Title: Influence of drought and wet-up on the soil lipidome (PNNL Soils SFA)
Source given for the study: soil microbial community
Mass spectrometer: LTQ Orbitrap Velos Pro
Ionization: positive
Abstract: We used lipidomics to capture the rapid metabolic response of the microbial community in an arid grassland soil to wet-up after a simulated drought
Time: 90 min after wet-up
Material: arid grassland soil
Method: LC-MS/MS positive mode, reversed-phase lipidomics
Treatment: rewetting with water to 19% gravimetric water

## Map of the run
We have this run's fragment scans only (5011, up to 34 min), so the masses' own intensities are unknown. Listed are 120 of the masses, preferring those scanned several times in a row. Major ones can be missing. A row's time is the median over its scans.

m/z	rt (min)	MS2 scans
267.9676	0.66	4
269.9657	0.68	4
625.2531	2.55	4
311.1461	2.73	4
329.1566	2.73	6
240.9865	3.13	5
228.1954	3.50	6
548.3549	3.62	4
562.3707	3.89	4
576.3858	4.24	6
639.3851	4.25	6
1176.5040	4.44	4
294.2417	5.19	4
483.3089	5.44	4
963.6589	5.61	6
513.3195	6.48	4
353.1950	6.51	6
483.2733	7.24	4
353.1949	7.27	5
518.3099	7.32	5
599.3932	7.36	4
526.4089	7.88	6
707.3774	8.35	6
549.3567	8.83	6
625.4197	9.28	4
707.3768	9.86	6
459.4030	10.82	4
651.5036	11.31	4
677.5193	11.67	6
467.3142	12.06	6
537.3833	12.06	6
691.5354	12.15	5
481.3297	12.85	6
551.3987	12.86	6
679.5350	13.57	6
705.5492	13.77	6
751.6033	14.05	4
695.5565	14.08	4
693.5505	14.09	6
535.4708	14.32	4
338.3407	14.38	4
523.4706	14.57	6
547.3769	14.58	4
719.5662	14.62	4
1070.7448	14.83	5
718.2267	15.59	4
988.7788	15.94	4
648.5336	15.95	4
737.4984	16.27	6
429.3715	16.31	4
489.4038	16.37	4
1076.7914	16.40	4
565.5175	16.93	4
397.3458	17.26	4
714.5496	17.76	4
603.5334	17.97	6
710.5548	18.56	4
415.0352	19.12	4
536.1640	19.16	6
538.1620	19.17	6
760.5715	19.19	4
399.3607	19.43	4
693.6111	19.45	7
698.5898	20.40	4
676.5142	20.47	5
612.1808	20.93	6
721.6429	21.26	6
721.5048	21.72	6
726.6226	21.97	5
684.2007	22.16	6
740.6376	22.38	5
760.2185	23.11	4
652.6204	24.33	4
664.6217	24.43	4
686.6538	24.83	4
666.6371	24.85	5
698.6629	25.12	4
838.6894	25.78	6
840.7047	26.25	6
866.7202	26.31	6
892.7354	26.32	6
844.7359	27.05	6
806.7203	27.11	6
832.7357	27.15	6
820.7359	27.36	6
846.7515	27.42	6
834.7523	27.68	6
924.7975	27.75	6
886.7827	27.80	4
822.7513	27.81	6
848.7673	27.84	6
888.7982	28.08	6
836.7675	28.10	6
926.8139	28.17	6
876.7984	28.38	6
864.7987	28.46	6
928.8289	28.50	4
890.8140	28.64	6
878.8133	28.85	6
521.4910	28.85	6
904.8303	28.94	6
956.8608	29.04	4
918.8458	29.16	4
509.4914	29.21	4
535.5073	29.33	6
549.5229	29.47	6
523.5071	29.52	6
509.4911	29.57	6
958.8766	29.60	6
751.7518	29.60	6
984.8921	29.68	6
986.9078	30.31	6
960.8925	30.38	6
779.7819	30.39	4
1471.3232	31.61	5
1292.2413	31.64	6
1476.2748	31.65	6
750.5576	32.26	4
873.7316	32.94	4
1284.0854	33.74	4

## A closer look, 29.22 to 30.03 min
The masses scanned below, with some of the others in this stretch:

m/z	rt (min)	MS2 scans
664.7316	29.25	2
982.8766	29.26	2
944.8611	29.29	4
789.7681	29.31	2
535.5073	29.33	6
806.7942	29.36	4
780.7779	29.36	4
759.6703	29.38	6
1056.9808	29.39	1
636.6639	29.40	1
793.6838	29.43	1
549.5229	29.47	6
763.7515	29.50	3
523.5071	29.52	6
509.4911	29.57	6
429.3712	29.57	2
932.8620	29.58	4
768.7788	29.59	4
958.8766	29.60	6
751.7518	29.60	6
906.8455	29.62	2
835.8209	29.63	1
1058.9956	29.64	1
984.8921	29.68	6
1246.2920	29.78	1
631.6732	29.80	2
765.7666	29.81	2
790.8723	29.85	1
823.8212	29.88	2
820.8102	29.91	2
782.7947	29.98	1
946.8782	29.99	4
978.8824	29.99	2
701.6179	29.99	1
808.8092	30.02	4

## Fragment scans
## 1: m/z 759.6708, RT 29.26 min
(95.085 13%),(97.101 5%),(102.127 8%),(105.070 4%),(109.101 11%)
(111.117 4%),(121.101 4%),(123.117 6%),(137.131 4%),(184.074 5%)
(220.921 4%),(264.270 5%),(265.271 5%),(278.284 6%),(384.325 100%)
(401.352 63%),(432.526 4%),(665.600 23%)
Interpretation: Tentative formulas, best first: C44H92N2O5P+ 0.20; C51H87N2O2+ 0.10. Low-mass fragments fit 123.117 C9H15+, 109.101 C8H13+, 102.127 C6H16N+, 97.101 C7H13+, 95.085 C7H11+.

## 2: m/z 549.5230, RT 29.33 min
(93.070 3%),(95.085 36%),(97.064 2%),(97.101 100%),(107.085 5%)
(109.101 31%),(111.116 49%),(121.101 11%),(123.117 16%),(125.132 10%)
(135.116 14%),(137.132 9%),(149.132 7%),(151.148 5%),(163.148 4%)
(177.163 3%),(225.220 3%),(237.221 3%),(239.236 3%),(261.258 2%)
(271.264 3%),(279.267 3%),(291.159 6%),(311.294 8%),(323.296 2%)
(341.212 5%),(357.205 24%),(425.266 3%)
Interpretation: Tentative composition C36H69O3+. Estimated probability 0.54.
Annotated peaks: m/z 95.085 C7H11+ | m/z 97.101 C7H13+ | m/z 107.085 C8H11+ | m/z 109.101 C8H13+ | m/z 111.116 C8H15+ | m/z 121.101 C9H13+ | m/z 123.117 C9H15+ | m/z 125.132 C9H17+ | m/z 135.116 C10H15+ | m/z 137.132 C10H17+ | m/z 149.132 C11H17+ | m/z 151.148 C11H19+ | m/z 163.148 C12H19+ | m/z 311.294 C20H39O2+

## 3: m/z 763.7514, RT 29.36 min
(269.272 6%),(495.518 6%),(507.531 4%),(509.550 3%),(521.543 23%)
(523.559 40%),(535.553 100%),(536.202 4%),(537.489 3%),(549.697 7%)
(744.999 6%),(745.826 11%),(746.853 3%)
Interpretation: Tentative composition C50H99O4+. This scan alone may not settle the call.

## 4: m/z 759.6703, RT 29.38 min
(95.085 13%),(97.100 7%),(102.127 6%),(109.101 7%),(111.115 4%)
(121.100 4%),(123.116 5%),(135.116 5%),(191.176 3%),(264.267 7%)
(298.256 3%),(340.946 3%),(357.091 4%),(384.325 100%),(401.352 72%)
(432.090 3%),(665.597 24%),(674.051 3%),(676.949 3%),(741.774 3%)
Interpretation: Tentative formulas, best first: C44H92N2O5P+ 0.12; C46H87N4O4+ 0.09. Low-mass fragments fit 109.101 C8H13+, 102.127 C6H16N+, 97.100 C7H13+, 95.085 C7H11+.

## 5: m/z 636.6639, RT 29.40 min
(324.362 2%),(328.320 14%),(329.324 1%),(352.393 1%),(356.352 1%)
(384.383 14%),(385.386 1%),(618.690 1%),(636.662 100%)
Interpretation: Tentative composition C42H86NO2+. Estimated probability 0.87.
Annotated peaks: m/z 324.362 C22H46N+ | m/z 328.320 C20H42NO2+ | m/z 352.393 C24H50N+ | m/z 356.352 C22H46NO2+ | m/z 384.383 C24H50NO2+ | m/z 636.662 precursor

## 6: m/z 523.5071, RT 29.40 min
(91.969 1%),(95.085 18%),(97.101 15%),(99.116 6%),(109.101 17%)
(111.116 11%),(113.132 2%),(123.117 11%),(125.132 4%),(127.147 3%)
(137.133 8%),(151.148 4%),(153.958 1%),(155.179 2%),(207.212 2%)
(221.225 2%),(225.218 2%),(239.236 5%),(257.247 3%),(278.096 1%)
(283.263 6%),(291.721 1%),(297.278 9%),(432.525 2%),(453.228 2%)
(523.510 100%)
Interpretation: Tentative composition C34H67O3+. This scan alone may not settle the call. Estimated probability 0.72.
Annotated peaks: m/z 95.085 C7H11+ | m/z 97.101 C7H13+ | m/z 99.116 C7H15+ | m/z 109.101 C8H13+ | m/z 111.116 C8H15+ | m/z 113.132 C8H17+ | m/z 123.117 C9H15+ | m/z 125.132 C9H17+ | m/z 127.147 C9H19+ | m/z 137.133 C10H17+ | m/z 151.148 C11H19+ | m/z 155.179 C11H23+ | m/z 221.225 C16H29+ | m/z 239.236 C16H31O+ | m/z 257.247 C16H33O2+ | m/z 283.263 C18H35O2+ | m/z 297.278 C19H37O2+ | m/z 523.510 precursor

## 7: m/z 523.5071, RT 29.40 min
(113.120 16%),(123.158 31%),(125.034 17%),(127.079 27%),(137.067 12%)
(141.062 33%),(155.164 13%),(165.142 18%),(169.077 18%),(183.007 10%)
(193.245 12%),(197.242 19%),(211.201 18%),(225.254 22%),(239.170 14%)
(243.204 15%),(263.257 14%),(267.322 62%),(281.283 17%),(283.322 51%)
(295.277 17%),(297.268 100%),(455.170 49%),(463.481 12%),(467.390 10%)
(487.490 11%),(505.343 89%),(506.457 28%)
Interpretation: Tentative composition C34H67O3+. This scan alone may not settle the call.

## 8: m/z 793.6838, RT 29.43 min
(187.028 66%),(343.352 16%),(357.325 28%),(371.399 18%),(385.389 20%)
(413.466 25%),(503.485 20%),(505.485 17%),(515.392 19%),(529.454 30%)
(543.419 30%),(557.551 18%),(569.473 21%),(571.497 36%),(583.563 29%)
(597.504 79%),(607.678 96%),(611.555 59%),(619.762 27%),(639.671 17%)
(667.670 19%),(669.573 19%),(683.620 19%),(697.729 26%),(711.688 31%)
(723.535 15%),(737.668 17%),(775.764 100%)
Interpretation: Composition C56H89O2+; not identified further. This scan alone may not settle the call. Some main peaks are unassigned, so the spectrum may be mixed.

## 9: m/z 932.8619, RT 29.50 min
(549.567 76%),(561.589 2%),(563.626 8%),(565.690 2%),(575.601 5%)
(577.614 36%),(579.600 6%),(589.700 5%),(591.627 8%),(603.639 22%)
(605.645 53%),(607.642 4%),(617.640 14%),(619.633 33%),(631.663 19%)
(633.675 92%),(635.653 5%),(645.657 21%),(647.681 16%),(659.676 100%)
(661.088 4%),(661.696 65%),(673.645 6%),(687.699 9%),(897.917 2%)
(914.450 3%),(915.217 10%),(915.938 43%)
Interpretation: Tentative composition C59H114NO6+.

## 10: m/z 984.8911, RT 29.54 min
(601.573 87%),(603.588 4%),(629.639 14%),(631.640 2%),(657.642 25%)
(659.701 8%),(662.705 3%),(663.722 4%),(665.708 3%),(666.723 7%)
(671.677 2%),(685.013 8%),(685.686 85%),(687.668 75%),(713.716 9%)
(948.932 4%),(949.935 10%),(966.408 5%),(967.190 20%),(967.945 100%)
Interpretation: Composition C63H118NO6+; not identified further.

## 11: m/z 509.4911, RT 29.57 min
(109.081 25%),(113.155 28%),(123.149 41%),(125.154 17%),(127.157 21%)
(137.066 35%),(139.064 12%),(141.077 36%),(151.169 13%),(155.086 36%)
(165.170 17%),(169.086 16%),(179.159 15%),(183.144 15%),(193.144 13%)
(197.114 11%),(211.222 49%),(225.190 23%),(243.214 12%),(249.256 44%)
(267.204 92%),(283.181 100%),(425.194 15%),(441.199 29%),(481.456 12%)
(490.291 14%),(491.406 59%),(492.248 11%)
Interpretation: Tentative composition C33H65O3+. This scan alone may not settle the call. Some main peaks are unassigned, so the spectrum may be mixed.

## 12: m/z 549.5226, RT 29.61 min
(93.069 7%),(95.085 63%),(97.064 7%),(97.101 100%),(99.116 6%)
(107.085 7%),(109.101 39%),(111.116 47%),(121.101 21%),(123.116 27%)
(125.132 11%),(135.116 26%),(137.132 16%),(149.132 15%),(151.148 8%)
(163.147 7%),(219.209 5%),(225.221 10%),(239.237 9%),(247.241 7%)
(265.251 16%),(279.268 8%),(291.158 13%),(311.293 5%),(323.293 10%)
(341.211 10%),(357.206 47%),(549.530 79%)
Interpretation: Tentative formulas, best first: C36H69O3+ 0.74. Assuming C36H69O3+: assigned product ions: 323.293 C21H39O2+, 311.293 C20H39O2+, 279.268 C19H35O+, 265.251 C18H33O+, 247.241 C18H31+, 239.237 C16H31O+, 225.221 C15H29O+, 219.209 C16H27+, 163.147 C12H19+, 151.148 C11H19+, 149.132 C11H17+, 137.132 C10H17+, 135.116 C10H15+, 125.132 C9H17+, 123.116 C9H15+, 121.101 C9H13+, 111.116 C8H15+, 109.101 C8H13+, 107.085 C8H11+, 99.116 C7H15+, 97.101 C7H13+, 97.064 C6H9O+, 95.085 C7H11+, 93.069 C7H9+.

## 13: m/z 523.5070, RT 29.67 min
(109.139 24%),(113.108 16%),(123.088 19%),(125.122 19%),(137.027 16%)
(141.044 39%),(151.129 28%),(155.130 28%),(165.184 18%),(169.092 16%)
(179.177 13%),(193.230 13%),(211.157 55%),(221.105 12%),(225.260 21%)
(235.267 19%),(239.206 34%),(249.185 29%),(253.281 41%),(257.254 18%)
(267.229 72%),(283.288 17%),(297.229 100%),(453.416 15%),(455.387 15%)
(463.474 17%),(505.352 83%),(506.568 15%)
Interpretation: Tentative composition C34H67O3+. This scan alone may not settle the call.

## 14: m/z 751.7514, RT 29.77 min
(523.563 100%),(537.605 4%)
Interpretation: Tentative composition C49H99O4+. This scan alone may not settle the call.

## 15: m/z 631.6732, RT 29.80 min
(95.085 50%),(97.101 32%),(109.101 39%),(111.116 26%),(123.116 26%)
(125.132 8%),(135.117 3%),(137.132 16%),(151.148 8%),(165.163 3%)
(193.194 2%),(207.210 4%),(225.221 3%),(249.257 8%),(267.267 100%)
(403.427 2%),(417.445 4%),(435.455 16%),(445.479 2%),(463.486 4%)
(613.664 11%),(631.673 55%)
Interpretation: Composition C44H87O+; not identified further. Estimated probability 0.92.
Candidates for C44H86O [M+H]+, with the chance of each: CCCCCCCCC=CCCCCCCCC(=O)CCCCCCCCCCCCCCCCCCCCCCCCCC (in silico) (8%) | CCCCCCCCCCCCCCCCCCCCCCCCCCC=CC(=O)CCCCCCCCCCCCCCC (in silico) (3%) | none of these (89%)
Annotated peaks: m/z 95.085 C7H11+ | m/z 97.101 C7H13+ | m/z 109.101 C8H13+ | m/z 111.116 C8H15+ | m/z 123.116 C9H15+ | m/z 125.132 C9H17+ | m/z 137.132 C10H17+ | m/z 151.148 C11H19+ | m/z 207.210 C15H27+ | m/z 249.257 C18H33+ | m/z 267.267 C18H35O+ | m/z 417.445 C30H57+ | m/z 435.455 C30H59O+ | m/z 613.664 C44H85+ (loss of H2O) | m/z 631.673 precursor

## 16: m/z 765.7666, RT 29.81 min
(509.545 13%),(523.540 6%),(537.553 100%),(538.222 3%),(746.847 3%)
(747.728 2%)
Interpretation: Tentative composition C50H101O4+. This scan alone may not settle the call. Some main peaks are unassigned, so the spectrum may be mixed.

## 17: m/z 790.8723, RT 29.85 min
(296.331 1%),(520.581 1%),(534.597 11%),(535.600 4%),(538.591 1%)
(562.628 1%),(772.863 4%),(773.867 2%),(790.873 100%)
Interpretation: [M+H]+ of C54H111NO; a weak lead is N,N-dioctadecyloctadecan-1-amine oxide, CCCCCCCCCCCCCCCCCC[N+]([O-])(CCCCCCCCCCCCCCCCCC)CCCCCCCCCCCCCCCCCC or something close to it. Estimated probability 0.60.
Annotated peaks: m/z 296.331 C20H42N+ | m/z 520.581 C36H74N+ | m/z 534.597 C37H76N+ | m/z 538.591 C36H76NO+ | m/z 562.628 C39H80N+ | m/z 772.863 C54H110N+ (loss of H2O) | m/z 790.873 precursor

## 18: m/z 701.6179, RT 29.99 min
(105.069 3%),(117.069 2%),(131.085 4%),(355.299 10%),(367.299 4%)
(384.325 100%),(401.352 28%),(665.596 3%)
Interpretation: [M+H]+ of C44H80N2O4; a weak lead is CCCCCCC(O)CCCCCCCCCCC(=O)NCc1cccc(CNC(=O)CCCCCCCCCCC(O)CCCCCC)c1 or something close to it. Estimated probability 0.53. Likely class: Fatty Acyls.
Annotated peaks: m/z 355.299 C25H39O+ | m/z 384.325 C26H42NO+ | m/z 401.352 C26H45N2O+

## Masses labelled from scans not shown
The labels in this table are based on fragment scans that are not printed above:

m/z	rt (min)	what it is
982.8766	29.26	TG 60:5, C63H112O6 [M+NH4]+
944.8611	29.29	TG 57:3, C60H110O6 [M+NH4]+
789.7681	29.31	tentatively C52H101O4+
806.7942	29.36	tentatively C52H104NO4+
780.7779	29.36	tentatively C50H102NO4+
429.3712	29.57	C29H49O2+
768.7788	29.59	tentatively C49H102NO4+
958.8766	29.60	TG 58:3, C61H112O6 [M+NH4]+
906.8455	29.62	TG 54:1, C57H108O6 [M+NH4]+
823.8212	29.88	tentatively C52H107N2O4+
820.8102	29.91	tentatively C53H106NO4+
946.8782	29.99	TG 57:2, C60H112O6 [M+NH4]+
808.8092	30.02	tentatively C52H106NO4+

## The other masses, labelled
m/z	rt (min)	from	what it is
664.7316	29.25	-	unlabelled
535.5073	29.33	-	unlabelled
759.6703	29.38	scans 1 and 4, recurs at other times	unlabelled (perhaps background, or a peak's tail)
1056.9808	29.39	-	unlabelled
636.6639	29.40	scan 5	tentatively C42H86NO2+
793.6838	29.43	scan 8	probably C56H89O2+ (the spectrum may be mixed)
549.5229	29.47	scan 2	tentatively C36H69O3+
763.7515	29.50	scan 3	tentatively C50H99O4+
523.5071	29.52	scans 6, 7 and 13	tentatively C34H67O3+
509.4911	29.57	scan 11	tentatively C33H65O3+ (the spectrum may be mixed)
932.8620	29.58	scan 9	tentatively C59H114NO6+
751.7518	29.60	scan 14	tentatively C49H99O4+
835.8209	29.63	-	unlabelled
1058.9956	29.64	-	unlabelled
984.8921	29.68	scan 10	probably C63H118NO6+
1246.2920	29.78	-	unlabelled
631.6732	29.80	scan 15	C44H87O+
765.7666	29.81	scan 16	tentatively C50H101O4+ (the spectrum may be mixed)
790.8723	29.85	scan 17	tentatively N,N-dioctadecyloctadecan-1-amine oxide or an isomer, C54H111NO [M+H]+, usually a lab contaminant
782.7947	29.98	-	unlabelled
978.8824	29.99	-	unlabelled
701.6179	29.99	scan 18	tentatively CCCCCCC(O)CCCCCCCCCCC(=O)NCc1cccc(CNC(=O)CCCCCCCCCCC(O)CCCCCC)c1 or an isomer, C44H80N2O4 [M+H]+, usually a lab contaminant